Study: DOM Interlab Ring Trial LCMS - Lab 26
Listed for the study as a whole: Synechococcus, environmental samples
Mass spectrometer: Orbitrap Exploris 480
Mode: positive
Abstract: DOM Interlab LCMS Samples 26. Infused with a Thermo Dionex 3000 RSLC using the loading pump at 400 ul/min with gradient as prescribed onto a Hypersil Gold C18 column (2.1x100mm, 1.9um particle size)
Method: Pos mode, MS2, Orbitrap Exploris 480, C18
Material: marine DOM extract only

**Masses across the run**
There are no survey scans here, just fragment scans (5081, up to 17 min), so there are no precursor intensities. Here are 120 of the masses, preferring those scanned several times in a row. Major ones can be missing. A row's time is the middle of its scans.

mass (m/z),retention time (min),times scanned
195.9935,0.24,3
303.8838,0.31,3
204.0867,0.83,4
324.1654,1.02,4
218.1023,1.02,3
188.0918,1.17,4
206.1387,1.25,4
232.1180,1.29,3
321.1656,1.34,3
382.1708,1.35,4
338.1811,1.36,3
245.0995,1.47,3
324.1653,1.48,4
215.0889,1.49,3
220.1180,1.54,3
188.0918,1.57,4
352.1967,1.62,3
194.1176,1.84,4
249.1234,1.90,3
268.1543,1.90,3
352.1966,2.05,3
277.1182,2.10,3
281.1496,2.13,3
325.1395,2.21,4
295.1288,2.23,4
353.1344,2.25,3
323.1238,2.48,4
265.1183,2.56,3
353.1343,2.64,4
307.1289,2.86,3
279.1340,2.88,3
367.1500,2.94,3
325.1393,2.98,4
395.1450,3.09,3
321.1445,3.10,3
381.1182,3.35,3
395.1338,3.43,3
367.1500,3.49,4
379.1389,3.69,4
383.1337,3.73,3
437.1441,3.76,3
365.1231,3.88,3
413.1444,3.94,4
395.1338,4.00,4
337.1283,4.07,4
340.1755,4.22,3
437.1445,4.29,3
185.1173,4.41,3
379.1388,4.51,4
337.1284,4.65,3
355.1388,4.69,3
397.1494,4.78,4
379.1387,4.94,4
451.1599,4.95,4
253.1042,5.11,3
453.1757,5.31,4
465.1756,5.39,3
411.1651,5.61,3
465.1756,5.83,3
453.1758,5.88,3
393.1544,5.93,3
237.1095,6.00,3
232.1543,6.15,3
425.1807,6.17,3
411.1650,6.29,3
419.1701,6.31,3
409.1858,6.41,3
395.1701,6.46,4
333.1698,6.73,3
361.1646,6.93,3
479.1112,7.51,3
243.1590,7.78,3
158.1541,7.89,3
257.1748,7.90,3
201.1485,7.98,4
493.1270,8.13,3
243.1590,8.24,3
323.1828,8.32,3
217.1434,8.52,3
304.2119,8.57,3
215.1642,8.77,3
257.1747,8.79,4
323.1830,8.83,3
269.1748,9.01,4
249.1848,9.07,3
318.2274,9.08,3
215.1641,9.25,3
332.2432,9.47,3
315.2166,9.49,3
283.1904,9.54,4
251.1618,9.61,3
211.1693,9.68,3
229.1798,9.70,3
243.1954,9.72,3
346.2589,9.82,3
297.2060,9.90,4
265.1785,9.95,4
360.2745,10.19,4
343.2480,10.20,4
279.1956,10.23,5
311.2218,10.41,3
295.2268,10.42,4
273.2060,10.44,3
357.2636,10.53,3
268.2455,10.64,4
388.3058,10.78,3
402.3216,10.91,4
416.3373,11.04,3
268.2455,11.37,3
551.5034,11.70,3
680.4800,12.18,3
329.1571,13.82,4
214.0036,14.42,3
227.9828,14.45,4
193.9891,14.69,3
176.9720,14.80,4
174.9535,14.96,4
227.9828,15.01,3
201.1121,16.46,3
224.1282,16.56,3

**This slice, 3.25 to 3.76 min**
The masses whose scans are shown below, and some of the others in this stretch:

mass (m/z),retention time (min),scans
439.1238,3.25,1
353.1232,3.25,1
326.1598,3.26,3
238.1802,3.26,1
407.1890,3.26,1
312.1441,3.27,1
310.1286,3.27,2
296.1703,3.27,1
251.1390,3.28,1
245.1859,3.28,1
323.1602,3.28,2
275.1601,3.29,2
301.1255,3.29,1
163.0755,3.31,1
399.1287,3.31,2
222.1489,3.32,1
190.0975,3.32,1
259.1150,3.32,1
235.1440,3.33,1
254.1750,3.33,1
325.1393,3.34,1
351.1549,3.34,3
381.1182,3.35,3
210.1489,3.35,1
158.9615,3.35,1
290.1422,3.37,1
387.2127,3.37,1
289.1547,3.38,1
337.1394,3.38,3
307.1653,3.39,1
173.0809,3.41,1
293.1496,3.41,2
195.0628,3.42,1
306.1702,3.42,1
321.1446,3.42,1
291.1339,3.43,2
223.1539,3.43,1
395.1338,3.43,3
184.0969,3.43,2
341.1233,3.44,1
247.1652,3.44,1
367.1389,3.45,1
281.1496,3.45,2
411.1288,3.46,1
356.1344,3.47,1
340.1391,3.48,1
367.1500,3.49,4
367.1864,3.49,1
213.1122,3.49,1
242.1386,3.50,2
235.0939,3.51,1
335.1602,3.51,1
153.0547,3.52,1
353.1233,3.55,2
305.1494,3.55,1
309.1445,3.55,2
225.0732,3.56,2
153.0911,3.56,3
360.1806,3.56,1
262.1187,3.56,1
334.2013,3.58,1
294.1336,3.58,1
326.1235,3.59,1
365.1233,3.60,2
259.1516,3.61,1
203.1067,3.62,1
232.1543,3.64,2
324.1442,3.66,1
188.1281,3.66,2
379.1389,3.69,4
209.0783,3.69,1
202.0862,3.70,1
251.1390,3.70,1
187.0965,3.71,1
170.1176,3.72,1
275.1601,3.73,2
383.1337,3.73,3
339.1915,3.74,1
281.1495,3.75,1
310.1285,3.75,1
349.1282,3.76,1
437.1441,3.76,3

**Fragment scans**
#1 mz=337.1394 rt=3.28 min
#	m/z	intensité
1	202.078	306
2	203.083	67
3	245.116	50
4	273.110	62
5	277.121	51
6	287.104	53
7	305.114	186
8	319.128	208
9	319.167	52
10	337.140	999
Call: Ion formula probably C16H21N2O6+. Confidence 0.75.
Fragment ions:
  337.140: precursor
  319.128: C16H19N2O5+ (H2O lost)
  305.114: C15H17N2O5+ (CH4O lost)
  245.116: C15H17O3+ (CH4N2O3 lost)

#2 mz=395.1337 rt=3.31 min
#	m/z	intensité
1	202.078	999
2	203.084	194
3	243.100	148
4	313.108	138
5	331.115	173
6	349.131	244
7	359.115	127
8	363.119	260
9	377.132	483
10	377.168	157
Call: No confident formula. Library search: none.

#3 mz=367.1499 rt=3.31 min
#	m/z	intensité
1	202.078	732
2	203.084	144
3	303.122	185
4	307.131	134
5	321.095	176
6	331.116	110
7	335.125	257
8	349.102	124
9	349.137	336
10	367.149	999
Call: Ion formula probably C17H23N2O7+. The call may need more than this one scan.

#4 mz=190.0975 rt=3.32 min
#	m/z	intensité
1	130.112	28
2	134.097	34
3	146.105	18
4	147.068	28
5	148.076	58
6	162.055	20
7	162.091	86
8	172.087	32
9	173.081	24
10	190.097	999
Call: Ion C10H12N3O+, likely [M+H]+ of C10H11N3O; structure open.

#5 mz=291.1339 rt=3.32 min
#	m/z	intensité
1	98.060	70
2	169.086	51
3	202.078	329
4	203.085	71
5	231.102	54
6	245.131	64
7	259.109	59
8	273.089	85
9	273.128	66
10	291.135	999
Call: The ion is C15H19N2O4+. A better scan would help confirm this.

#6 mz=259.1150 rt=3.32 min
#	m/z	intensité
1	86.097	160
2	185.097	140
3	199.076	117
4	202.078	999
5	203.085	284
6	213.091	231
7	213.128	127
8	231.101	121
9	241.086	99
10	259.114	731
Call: Low-mass fragments fit 86.097 C5H12N+. No confident formula. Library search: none.

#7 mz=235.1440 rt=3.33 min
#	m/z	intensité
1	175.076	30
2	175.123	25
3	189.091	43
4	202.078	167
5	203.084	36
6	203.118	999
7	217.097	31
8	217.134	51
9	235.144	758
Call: Ion C13H19N2O2+, likely [M+H]+ of C13H18N2O2; structure open. Confidence 0.71.
Fragment ions:
  235.144: precursor
  217.134: C13H17N2O+ (H2O lost)
  203.118: C12H15N2O+ (CH4O lost)
  189.091: C12H13O2+ (CH6N2 lost)

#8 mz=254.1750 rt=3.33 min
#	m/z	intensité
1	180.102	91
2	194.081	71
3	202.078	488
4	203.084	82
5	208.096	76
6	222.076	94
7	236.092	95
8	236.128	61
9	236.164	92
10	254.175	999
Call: Ion formula probably C14H24NO3+.

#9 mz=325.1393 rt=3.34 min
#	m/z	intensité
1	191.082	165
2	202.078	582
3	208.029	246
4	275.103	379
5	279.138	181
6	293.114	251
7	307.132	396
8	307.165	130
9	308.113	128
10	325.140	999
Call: The ion is C15H21N2O6+. A better scan would help confirm this.

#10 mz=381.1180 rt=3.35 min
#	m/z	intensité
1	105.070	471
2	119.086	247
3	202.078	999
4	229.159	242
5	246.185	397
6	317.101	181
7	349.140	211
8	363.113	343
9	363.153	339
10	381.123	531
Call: Ion formula probably C18H21O9+. This ion alone may not settle the call. Confidence 0.84.
Fragment ions:
  119.086: C9H11+
  105.070: C8H9+

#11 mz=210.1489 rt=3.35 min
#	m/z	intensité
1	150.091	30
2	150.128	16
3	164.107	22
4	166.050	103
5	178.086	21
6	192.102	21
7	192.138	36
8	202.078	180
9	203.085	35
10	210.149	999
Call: Ion formula probably C12H20NO2+.

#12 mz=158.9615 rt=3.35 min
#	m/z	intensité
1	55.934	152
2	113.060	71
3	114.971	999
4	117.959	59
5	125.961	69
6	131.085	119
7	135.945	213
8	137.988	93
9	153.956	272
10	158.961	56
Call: Likely salt cluster ion. Confidence 0.80.

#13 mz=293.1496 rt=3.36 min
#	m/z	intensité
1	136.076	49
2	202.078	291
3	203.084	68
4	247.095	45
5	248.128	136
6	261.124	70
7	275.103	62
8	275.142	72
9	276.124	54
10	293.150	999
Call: Ion formula probably C15H21N2O4+.

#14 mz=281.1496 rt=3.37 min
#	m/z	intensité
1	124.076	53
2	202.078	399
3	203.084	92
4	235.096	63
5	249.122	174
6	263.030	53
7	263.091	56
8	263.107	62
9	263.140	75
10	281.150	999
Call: Probably not a sample metabolite as such: calcium adduct ion, CaC8H25N4O4+. Confidence 0.54.

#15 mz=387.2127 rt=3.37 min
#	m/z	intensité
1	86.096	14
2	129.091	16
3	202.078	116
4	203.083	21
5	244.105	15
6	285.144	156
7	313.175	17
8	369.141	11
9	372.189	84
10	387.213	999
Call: Low-mass fragments fit 129.091 C7H13O2+, 86.096 C5H12N+. No confident formula. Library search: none.

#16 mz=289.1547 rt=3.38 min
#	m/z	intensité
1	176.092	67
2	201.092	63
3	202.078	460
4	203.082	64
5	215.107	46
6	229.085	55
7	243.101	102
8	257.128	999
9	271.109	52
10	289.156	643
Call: Ion C16H21N2O3+, likely [M+H]+ of C16H20N2O3; structure open. Confidence 0.78.
Fragment ions:
  289.156: precursor
  257.128: C15H17N2O2+ (CH4O lost)
  243.101: C15H15O3+ (CH6N2 lost)
  229.085: C14H13O3+ (C2H8N2 lost)
  215.107: C14H15O2+ (C2H6N2O lost)
  201.092: C13H13O2+ (C3H8N2O lost)

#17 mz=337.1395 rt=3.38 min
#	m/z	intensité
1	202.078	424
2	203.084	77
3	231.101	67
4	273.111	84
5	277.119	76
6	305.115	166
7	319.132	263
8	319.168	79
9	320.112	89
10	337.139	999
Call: Ion formula probably C16H21N2O6+.

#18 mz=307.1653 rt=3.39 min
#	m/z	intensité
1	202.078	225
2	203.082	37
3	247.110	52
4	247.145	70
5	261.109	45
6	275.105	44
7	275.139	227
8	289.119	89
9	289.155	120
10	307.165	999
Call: Probably not a sample metabolite as such: calcium adduct ion, CaC10H27N4O4+. Confidence 0.56.

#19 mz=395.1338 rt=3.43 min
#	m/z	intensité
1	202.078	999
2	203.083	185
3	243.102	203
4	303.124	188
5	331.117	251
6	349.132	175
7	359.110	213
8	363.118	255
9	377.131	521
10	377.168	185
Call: Losses from the precursor: CH2O2 + H2O to 331.117. No confident formula. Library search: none.

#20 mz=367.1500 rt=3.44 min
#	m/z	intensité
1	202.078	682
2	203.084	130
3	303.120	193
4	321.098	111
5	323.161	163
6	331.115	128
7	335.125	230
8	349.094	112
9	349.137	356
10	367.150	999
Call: Ion C17H23N2O7+, likely [M+H]+ of C17H22N2O7; structure open. A better scan would help confirm this. Confidence 0.77.
Fragment ions:
  367.150: precursor
  335.125: C16H19N2O6+ (CH4O lost)
  323.161: C16H23N2O5+ (CO2 lost)
  321.098: C16H17O7+ (CH6N2 lost)

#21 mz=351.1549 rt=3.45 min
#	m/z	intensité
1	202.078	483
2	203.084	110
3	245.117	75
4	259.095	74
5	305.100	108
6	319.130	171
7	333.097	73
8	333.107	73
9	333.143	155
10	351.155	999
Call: The ion is C17H23N2O6+.

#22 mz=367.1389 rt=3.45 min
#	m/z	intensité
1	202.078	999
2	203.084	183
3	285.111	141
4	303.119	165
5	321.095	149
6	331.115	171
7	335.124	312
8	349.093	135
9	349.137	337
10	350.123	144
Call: Ion formula probably C18H23O8+. A better scan would help confirm this.

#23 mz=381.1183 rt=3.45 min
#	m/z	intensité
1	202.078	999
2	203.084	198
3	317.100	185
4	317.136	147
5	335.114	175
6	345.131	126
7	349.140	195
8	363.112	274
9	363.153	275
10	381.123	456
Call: Ion formula probably C18H21O9+. This ion alone may not settle the call.

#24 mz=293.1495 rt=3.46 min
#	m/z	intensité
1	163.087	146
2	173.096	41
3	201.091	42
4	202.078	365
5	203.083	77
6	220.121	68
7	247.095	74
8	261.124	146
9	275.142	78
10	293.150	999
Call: Ion formula probably C15H21N2O4+.

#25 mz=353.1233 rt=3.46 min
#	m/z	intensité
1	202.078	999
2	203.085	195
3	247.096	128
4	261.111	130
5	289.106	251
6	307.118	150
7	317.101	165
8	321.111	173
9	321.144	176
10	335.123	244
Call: Ion C17H21O8+, likely [M+H]+ of C17H20O8; structure open. Confidence 0.86.
Fragment ions:
  307.118: C16H19O6+ (CH2O2 lost)
  247.096: C14H15O4+

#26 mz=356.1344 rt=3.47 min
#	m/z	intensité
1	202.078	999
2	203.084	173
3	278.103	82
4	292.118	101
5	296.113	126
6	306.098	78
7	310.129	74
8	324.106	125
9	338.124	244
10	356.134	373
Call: Losses from the precursor: H2O to 338.124, C2H4O2 to 296.113, CH2O2 + H2O to 292.118. Candidate ion formulas, none certain: C16H22NO8+, score 0.91. If right, neutral C16H21NO8, [M+H]+. Assuming C16H22NO8+: fragment formulas: 338.124 C16H20NO7+, 310.129 C15H20NO6+, 306.098 C15H16NO6+, 296.113 C14H18NO6+, 292.118 C15H18NO5+, 278.103 C14H16NO5+. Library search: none.

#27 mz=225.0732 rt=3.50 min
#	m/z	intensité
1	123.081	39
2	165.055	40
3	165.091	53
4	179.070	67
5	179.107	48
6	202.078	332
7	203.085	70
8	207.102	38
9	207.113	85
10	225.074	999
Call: Ion formula probably C9H14NaO5+. The call may need more than this one scan.

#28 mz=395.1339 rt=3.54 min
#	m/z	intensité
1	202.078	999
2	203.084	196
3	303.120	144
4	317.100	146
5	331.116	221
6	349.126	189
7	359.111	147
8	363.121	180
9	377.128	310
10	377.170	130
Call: No confident formula. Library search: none.

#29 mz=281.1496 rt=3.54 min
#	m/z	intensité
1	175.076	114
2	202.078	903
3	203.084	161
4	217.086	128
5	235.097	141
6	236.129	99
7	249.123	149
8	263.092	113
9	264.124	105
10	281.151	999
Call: Probably not a sample metabolite as such: calcium adduct ion, CaC8H25N4O4+. Confidence 0.54.

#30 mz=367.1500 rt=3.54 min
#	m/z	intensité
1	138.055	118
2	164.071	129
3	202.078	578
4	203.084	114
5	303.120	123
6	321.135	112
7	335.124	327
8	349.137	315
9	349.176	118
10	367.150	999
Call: Ion C17H23N2O7+, likely [M+H]+ of C17H22N2O7; structure open. A better scan would help confirm this. Confidence 0.77.
Fragment ions:
  367.150: precursor
  335.124: C16H19N2O6+ (CH4O lost)
  164.071: C9H10NO2+
  138.055: C7H8NO2+

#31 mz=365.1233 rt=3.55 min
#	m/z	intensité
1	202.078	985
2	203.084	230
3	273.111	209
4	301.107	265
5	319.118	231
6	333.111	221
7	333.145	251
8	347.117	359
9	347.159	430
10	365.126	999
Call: Ion formula probably C18H21O8+. This ion alone may not settle the call. Confidence 0.86.
Fragment ions:
  365.126: precursor
  319.118: C17H19O6+ (CH2O2 lost)
  301.107: C17H17O5+ (CH2O2 + H2O lost)

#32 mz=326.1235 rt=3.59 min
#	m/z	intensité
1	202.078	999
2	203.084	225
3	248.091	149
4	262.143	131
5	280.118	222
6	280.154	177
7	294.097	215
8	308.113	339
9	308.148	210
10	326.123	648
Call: Ion formula probably C15H20NO7+.

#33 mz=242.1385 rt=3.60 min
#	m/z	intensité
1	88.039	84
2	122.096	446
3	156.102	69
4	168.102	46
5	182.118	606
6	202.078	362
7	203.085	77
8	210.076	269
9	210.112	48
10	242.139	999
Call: Ion C12H20NO4+, likely [M+H]+ of C12H19NO4; structure open. Confidence 0.80.
Fragment ions:
  242.139: precursor
  210.112: C11H16NO3+ (CH4O lost)
  182.118: C10H16NO2+ (C2H4O2 lost)
  168.102: C9H14NO2+ (C3H6O2 lost)
  156.102: C8H14NO2+ (C4H6O2 lost)
  122.096: C8H12N+
  88.039: C3H6NO2+

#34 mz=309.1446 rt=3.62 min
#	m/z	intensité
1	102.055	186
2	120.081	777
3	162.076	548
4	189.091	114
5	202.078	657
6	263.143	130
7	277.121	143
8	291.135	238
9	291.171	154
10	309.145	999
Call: Ion C15H21N2O5+, likely [M+H]+ of C15H20N2O5; structure open. Confidence 0.95. Class: Carboxylic acids and derivatives.
Fragment ions:
  309.145: precursor
  291.135: C15H19N2O4+ (H2O lost)
  189.091: C12H13O2+
  162.076: C6H12NO4+
  120.081: C8H10N+
  102.055: C4H8NO2+

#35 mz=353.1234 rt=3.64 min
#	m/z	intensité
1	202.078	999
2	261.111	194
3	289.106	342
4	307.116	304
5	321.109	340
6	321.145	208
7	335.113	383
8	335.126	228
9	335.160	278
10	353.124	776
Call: Ion C17H21O8+, likely [M+H]+ of C17H20O8; structure open. Confidence 0.94.
Ranked candidates for C17H20O8 [M+H]+:
  Perenniporide d, CCc1c(OC)cc2c(c1O)C(=O)CC1(OC)OC(=O)C(O)CC21O (21%)
  none of these (79%)
Fragment ions:
  353.124: precursor
  335.113: C17H19O7+ (H2O lost)
  261.111: C15H17O4+ (C2H4O4 lost)

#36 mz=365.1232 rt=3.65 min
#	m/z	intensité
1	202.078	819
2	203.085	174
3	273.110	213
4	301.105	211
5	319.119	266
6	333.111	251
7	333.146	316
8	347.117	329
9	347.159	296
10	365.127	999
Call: Losses from the precursor: CH2O2 to 319.119. No confident formula. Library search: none.

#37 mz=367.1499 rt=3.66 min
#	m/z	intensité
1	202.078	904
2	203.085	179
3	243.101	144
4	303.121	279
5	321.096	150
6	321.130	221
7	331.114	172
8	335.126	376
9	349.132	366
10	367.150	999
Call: Ion C17H23N2O7+, likely [M+H]+ of C17H22N2O7; structure open. A better scan would help confirm this. Confidence 0.76.
Fragment ions:
  367.150: precursor
  243.101: C15H15O3+

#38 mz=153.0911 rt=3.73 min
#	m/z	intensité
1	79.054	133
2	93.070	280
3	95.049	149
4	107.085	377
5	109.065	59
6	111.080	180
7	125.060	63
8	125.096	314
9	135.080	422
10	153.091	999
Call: The ion is C9H13O2+. Possibly formed in the source. Confidence 1.00.
Fragment ions:
  153.091: precursor
  135.080: C9H11O+ (H2O lost)
  125.096: C8H13O+ (CO lost)
  125.060: C7H9O2+ (C2H4 lost)
  111.080: C7H11O+ (C2H2O lost)
  109.065: C7H9O+ (C2H4O lost)
  107.085: C8H11+ (CH2O2 lost)
  95.049: C6H7O+ (C3H6O lost)
  93.070: C7H9+ (C2H4O2 lost)
  79.054: C6H7+ (C3H6O2 lost)

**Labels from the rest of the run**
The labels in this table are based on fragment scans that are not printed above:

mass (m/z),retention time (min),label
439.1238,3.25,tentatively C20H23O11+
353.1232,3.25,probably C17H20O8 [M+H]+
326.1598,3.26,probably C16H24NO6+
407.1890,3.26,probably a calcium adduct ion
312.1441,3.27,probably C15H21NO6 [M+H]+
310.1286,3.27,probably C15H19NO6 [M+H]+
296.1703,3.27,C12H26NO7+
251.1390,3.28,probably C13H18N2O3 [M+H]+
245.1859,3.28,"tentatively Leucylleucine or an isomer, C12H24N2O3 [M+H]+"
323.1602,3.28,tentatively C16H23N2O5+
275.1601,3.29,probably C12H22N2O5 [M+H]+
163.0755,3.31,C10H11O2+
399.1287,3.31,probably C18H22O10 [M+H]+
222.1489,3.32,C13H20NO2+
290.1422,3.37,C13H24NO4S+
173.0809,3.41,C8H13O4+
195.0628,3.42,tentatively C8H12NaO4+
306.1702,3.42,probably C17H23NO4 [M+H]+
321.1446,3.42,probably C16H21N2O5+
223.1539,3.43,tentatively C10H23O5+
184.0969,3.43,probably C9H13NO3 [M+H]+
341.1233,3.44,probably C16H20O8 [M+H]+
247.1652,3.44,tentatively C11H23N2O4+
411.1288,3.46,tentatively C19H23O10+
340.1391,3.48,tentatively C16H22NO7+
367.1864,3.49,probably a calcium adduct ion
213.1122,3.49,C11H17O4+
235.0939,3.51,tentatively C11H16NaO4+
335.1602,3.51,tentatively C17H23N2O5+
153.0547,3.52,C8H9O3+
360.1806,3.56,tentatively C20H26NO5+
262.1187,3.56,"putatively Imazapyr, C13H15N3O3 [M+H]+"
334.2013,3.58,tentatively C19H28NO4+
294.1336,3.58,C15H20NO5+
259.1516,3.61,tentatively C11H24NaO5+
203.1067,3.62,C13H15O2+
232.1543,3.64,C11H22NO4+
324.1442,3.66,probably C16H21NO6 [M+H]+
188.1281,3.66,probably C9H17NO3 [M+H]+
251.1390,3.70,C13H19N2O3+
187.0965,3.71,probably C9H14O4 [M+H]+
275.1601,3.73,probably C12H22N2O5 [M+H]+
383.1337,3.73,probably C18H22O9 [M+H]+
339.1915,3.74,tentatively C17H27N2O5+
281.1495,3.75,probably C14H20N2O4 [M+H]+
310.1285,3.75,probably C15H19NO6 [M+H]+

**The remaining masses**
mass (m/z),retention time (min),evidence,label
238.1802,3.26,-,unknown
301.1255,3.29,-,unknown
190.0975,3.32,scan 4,probably C10H11N3O [M+H]+
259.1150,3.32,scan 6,unknown
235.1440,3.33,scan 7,probably C13H18N2O2 [M+H]+
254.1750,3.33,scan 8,tentatively C14H24NO3+
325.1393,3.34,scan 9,probably C15H21N2O6+
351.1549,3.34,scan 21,probably C17H23N2O6+
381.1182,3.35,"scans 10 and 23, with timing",probably [M+H-H2O]+ of the molecule that gives 399.1287 (C18H22O10)
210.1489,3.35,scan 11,tentatively C12H20NO2+
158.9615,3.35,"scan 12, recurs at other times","probably a salt cluster ion (perhaps background, or a peak's tail)"
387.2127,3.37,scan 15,unknown
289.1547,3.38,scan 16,probably C16H20N2O3 [M+H]+
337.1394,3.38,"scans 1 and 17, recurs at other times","tentatively C16H21N2O6+ (perhaps background, or a peak's tail)"
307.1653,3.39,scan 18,probably a calcium adduct ion
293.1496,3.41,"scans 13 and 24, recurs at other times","tentatively C15H21N2O4+ (perhaps background, or a peak's tail)"
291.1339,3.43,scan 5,probably C15H19N2O4+
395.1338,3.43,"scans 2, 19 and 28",unknown
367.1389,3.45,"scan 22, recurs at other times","tentatively C18H23O8+ (perhaps background, or a peak's tail)"
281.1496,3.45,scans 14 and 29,probably a calcium adduct ion
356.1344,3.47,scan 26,unknown
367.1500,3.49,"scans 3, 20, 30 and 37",probably C17H22N2O7 [M+H]+
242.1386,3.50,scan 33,probably C12H19NO4 [M+H]+
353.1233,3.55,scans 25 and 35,probably C17H20O8 [M+H]+
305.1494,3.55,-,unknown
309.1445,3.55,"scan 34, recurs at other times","probably C15H20N2O5 [M+H]+ (perhaps background, or a peak's tail)"
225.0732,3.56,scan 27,tentatively C9H14NaO5+
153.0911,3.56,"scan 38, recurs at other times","C9H13O2+ (perhaps background, or a peak's tail)"
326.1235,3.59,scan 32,tentatively C15H20NO7+
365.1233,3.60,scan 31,tentatively C18H21O8+
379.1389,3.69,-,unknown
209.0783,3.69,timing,probably [M+Na]+ of the molecule that gives 187.0965 (C9H14O4)
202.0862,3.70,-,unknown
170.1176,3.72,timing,probably [M+H-H2O]+ of the molecule that gives 188.1281 (C9H17NO3)
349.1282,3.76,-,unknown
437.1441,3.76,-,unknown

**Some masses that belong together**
- At 3.31 min, 2 masses probably come from one molecule, C18H22O10: 399.1287 [M+H]+ and 381.1182 [M+H-H2O]+.
- At 3.66 min, 2 masses probably come from one molecule, C9H17NO3: 188.1281 [M+H]+ and 170.1176 [M+H-H2O]+.
- At 3.71 min, 2 masses probably come from one molecule, C9H14O4: 187.0965 [M+H]+ and 209.0783 [M+Na]+.